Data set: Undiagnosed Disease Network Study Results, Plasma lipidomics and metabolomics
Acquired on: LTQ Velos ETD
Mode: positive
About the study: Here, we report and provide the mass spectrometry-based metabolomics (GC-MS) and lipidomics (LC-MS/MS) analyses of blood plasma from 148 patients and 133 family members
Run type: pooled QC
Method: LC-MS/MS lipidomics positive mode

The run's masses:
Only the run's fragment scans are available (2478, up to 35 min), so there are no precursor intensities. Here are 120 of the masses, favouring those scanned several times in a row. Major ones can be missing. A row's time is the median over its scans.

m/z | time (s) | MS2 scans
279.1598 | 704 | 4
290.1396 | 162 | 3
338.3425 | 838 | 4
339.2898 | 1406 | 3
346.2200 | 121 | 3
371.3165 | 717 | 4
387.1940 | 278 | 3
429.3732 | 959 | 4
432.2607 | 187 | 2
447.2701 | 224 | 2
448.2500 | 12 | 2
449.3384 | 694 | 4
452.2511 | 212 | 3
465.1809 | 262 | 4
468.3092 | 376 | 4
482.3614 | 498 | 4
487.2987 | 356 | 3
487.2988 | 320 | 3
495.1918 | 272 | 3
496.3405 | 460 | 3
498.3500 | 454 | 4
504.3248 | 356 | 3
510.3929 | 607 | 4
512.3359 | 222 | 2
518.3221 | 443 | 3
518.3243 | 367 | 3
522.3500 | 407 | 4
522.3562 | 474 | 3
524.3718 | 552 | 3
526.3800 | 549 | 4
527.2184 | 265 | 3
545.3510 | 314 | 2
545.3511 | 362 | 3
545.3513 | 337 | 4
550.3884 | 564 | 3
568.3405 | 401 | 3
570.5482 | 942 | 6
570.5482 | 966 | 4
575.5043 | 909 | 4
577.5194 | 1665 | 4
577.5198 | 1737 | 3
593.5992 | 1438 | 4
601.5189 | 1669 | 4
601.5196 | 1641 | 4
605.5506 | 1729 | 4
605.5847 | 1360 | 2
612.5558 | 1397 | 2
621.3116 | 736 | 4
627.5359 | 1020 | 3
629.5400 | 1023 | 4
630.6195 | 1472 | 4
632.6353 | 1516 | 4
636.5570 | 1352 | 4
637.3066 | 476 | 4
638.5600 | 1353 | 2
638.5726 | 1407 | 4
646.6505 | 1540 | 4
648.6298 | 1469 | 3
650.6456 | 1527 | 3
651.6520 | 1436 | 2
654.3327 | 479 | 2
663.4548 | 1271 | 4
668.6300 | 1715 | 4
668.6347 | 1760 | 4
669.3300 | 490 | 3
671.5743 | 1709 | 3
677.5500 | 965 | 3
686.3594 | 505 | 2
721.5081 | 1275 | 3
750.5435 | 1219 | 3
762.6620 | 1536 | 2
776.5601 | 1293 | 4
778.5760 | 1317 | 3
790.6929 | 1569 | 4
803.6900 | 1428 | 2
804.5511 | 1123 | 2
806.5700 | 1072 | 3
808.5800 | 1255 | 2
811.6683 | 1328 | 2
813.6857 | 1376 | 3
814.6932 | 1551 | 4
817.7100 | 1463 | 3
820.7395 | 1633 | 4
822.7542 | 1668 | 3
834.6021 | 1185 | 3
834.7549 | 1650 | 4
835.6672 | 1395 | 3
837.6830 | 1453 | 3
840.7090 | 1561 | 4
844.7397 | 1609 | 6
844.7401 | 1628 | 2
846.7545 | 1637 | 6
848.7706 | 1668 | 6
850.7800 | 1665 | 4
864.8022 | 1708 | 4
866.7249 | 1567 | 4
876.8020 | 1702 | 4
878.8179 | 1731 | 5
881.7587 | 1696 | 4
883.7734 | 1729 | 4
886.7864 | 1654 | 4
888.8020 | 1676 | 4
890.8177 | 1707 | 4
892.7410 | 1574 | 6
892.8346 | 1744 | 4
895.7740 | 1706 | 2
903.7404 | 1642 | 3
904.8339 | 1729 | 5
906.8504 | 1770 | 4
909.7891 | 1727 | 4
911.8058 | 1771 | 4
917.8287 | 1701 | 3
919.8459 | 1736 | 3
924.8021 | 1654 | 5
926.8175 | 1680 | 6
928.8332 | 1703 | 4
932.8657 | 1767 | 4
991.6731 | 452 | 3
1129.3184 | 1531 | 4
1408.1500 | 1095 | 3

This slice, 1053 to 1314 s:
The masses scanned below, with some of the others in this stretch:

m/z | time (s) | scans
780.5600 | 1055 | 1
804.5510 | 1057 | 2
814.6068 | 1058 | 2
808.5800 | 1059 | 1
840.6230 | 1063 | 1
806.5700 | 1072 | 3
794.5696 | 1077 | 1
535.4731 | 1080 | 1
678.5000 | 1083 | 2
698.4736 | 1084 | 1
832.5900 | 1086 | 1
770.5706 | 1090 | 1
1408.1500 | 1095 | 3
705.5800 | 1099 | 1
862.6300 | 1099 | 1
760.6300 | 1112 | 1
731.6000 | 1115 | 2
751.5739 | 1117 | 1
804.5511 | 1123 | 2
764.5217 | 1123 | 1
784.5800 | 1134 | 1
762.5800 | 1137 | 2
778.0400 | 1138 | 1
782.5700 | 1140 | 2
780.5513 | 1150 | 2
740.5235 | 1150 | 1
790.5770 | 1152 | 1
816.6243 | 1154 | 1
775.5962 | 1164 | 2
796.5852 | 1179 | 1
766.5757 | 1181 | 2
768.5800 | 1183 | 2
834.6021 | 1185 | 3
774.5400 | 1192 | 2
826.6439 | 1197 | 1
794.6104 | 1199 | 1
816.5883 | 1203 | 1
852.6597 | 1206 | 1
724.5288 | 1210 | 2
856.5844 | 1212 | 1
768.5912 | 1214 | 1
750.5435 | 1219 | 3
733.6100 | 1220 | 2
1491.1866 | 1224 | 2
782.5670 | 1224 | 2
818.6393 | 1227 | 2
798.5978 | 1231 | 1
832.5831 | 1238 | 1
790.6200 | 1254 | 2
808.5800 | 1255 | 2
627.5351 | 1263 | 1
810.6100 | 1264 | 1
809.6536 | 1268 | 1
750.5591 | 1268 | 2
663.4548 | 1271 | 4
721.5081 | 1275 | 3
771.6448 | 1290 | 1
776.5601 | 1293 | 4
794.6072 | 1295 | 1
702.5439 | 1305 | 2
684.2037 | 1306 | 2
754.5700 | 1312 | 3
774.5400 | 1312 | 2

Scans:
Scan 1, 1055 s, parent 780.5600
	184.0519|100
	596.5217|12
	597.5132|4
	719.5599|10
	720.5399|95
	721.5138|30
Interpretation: Probably PC 36:5, C44H78NO8P, as [M+H]+.

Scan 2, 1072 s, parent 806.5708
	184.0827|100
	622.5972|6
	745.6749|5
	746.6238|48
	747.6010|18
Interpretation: Tentative composition C46H81NO8P+.

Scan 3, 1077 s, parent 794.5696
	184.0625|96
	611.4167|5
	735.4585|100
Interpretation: Tentative composition C45H81NO8P+. This scan alone may not settle the call. Some main peaks are unassigned, so the spectrum may be mixed.

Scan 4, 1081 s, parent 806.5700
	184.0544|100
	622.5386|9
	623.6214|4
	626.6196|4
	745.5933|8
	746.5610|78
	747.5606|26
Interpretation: Tentative composition C46H81NO8P+.

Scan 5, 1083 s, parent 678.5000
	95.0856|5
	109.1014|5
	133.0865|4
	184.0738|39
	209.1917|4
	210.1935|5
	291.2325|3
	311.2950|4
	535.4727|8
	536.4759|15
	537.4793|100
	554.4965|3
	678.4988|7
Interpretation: Tentative composition C36H71NO8P+. The selected precursor is its M+2 isotope peak. Estimated probability 0.58.

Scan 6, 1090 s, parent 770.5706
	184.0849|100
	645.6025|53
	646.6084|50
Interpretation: Tentative composition C43H81NO8P+.

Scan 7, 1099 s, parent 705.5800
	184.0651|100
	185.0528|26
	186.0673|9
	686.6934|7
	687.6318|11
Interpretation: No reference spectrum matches. Candidate ion formulas, none certain: C40H82O7P+ 0.24.

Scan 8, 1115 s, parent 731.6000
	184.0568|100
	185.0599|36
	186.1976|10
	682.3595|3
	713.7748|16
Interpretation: Tentative composition C41H82N2O6P+. The selected precursor is its M+2 isotope peak.

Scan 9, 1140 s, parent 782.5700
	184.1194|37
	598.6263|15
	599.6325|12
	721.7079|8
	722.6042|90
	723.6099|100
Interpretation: Tentative composition C44H81NO8P+. Some main peaks are unassigned, so the spectrum may be mixed.

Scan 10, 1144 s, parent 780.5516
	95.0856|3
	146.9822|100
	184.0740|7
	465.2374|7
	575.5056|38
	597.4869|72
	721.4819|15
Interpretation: C42H80NNaO8P+; most likely C42H80NO8P as [M+Na]+. No structure assigned. Estimated probability 0.83. Likely class: Glycerophospholipids.
Annotated peaks: 146.9822 C2H5NaO4P+; 465.2374 C23H39NaO6P+; 575.5056 C37H67O4+; 721.4819 C39H71NaO8P+ loss of C3H9N

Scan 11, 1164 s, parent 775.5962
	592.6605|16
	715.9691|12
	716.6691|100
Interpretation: Tentative composition C42H84N2O8P+. This scan alone may not settle the call. Some main peaks are unassigned, so the spectrum may be mixed.

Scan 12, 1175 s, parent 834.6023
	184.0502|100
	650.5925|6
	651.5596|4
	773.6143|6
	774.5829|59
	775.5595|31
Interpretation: C48H85NO8P+; most likely C48H84NO8P as [M+H]+. No structure assigned. This scan alone may not settle the call. Estimated probability 0.73.
Annotated peaks: 774.5829 C46H81NO6P+ loss of C2H4O2

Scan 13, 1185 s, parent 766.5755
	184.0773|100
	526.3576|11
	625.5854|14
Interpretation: Composition C44H81NO7P+; not identified further.

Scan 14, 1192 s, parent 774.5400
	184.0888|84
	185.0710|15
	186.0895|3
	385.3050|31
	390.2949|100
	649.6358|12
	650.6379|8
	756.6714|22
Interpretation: Tentative composition C45H77NO7P+. This scan alone may not settle the call.

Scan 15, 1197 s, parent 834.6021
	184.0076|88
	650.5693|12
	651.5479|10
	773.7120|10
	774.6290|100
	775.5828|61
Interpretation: Tentative composition C48H85NO8P+.

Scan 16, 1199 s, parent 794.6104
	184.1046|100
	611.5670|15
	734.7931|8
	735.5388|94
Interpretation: Tentative composition C46H85NO7P+. This scan alone may not settle the call.

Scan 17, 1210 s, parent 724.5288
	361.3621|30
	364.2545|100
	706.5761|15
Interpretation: Tentative composition C41H75NO7P+. Estimated probability 0.81. Likely class: Glycerophospholipids.

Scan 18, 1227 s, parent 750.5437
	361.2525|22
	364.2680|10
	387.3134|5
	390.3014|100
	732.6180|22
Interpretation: Tentatively the lipid PE 38:4 (C43H78NO8P, [M+H-H2O]+). Estimated probability 0.58.
Annotated peaks: 390.3014 C24H40NO3+

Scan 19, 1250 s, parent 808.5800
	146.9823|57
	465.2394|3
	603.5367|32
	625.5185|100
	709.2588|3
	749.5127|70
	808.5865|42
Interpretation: Tentative composition C44H84NNaO8P+. Estimated probability 0.64.
Annotated peaks: 146.9823 C2H5NaO4P+; 749.5127 C41H75NaO8P+ loss of C3H9N; 808.5865 precursor

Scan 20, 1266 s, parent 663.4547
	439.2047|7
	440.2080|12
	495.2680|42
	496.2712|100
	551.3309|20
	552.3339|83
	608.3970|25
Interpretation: [M+H]+ of C42H63O4P, probably Tris(2,4-di-tert-butylphenyl)phosphate, CC(C)(C)c1ccc(OP(=O)(Oc2ccc(C(C)(C)C)cc2C(C)(C)C)Oc2ccc(C(C)(C)C)cc2C(C)(C)C)c(C(C)(C)C)c1.

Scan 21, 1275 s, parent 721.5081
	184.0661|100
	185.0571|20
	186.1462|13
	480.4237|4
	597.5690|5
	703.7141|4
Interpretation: Tentative composition C38H73O12+. This scan alone may not settle the call. Some main peaks are unassigned, so the spectrum may be mixed.

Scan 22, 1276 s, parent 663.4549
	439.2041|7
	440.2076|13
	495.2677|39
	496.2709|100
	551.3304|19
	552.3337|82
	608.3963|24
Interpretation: [M+H]+ of C42H63O4P, probably Tris(2,4-di-tert-butylphenyl)phosphate, CC(C)(C)c1ccc(OP(=O)(Oc2ccc(C(C)(C)C)cc2C(C)(C)C)Oc2ccc(C(C)(C)C)cc2C(C)(C)C)c(C(C)(C)C)c1.

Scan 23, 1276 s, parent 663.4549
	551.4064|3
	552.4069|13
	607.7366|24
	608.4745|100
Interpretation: Composition C42H64O4P+; not identified further. This scan alone may not settle the call.

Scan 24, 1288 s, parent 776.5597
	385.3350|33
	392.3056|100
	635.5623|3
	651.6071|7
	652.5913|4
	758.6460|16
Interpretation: Tentatively the lipid PE 40:5 (C45H80NO8P, [M+H-H2O]+). Estimated probability 0.67.
Annotated peaks: 385.3350 C26H43NO+•

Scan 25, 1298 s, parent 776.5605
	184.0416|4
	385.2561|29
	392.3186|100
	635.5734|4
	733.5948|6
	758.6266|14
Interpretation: Composition C45H79NO7P+; not identified further. Estimated probability 0.97. Likely class: Glycerophospholipids. This scan alone may not settle the call.
Annotated peaks: 392.3186 C24H42NO3+

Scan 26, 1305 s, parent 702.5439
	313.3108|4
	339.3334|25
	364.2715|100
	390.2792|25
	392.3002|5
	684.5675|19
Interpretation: Composition C39H77NO7P+; not identified further. This scan alone may not settle the call.

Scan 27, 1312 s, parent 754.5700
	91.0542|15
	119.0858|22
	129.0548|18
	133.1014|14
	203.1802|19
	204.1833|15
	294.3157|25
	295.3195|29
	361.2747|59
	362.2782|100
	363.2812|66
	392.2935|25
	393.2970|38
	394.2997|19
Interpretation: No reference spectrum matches. No formula scored well. By mass alone: 133.1014 C10H13+, 119.0858 C9H11+, 91.0542 C7H7+. Possible markers: 91.0542 (benzyl or tropylium).

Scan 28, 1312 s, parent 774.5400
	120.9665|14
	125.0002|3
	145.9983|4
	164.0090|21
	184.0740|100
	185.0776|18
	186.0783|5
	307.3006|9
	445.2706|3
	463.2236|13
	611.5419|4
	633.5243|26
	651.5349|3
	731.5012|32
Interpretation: Tentative composition C43H78NNaO7P+. Estimated probability 0.76. Likely class: Glycerophospholipids. This scan alone may not settle the call.
Annotated peaks: 164.0090 C2H8NNaO4P+; 307.3006 C21H39O+; 463.2236 C23H37NaO6P+; 611.5419 C41H71O3+; 731.5012 C41H73NaO7P+ loss of C2H5N

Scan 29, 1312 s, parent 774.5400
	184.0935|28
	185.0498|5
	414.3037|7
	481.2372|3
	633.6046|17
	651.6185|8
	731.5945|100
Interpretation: Tentative composition C43H78NNaO7P+. This scan alone may not settle the call. Some main peaks are unassigned, so the spectrum may be mixed.

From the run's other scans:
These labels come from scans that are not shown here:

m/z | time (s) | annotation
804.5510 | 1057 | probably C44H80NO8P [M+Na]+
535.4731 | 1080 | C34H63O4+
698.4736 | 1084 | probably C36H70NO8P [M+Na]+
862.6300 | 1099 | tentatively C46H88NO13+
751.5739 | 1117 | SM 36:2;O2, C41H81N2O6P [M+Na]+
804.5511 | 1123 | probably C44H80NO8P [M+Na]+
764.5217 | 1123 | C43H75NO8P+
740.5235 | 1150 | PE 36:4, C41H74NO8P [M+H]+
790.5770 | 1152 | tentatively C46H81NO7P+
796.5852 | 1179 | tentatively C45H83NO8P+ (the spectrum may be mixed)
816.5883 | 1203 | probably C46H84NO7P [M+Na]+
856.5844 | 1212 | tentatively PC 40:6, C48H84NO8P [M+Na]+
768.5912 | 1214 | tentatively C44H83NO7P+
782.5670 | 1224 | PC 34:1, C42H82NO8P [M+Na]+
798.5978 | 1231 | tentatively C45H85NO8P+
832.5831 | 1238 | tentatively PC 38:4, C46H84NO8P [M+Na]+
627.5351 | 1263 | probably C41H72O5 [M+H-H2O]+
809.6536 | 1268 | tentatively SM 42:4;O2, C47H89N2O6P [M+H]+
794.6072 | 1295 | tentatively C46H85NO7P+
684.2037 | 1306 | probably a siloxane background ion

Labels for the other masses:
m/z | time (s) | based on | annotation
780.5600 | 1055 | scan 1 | likely PC 36:5, C44H78NO8P [M+H]+
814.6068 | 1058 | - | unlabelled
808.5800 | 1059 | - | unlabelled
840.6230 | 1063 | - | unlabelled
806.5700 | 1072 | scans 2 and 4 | tentatively C46H81NO8P+
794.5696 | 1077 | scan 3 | tentatively C45H81NO8P+ (the spectrum may be mixed)
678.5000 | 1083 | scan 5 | perhaps an isotope peak of C36H71NO8P+
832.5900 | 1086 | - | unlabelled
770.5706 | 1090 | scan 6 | tentatively C43H81NO8P+
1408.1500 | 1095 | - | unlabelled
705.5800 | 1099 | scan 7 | unlabelled
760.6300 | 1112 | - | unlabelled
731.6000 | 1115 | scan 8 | perhaps an isotope peak of C41H82N2O6P+
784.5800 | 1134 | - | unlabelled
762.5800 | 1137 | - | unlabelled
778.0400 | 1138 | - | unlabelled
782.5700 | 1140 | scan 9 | tentatively C44H81NO8P+ (the spectrum may be mixed)
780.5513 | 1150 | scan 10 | probably C42H80NO8P [M+Na]+
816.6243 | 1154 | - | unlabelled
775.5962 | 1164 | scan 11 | tentatively C42H84N2O8P+ (the spectrum may be mixed)
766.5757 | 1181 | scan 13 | probably C44H81NO7P+
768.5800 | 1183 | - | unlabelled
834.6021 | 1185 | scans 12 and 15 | probably C48H84NO8P [M+H]+
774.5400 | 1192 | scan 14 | tentatively C45H77NO7P+
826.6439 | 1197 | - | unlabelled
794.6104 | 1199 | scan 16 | tentatively C46H85NO7P+
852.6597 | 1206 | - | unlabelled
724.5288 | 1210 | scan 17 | tentatively C41H75NO7P+
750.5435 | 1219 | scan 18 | tentatively PE 38:4, C43H78NO8P [M+H-H2O]+
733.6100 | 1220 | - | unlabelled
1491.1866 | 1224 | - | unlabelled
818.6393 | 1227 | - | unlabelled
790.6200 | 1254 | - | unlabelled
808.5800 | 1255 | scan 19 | tentatively C44H84NNaO8P+
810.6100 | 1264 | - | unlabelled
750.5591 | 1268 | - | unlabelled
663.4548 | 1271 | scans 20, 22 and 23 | likely Tris(2,4-di-tert-butylphenyl)phosphate, C42H63O4P [M+H]+, usually a lab contaminant
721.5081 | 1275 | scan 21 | tentatively C38H73O12+ (the spectrum may be mixed)
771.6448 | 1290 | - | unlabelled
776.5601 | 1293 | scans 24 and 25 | tentatively PE 40:5, C45H80NO8P [M+H-H2O]+
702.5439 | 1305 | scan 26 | probably C39H77NO7P+
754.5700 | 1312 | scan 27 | unlabelled
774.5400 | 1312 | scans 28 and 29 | tentatively C43H78NNaO7P+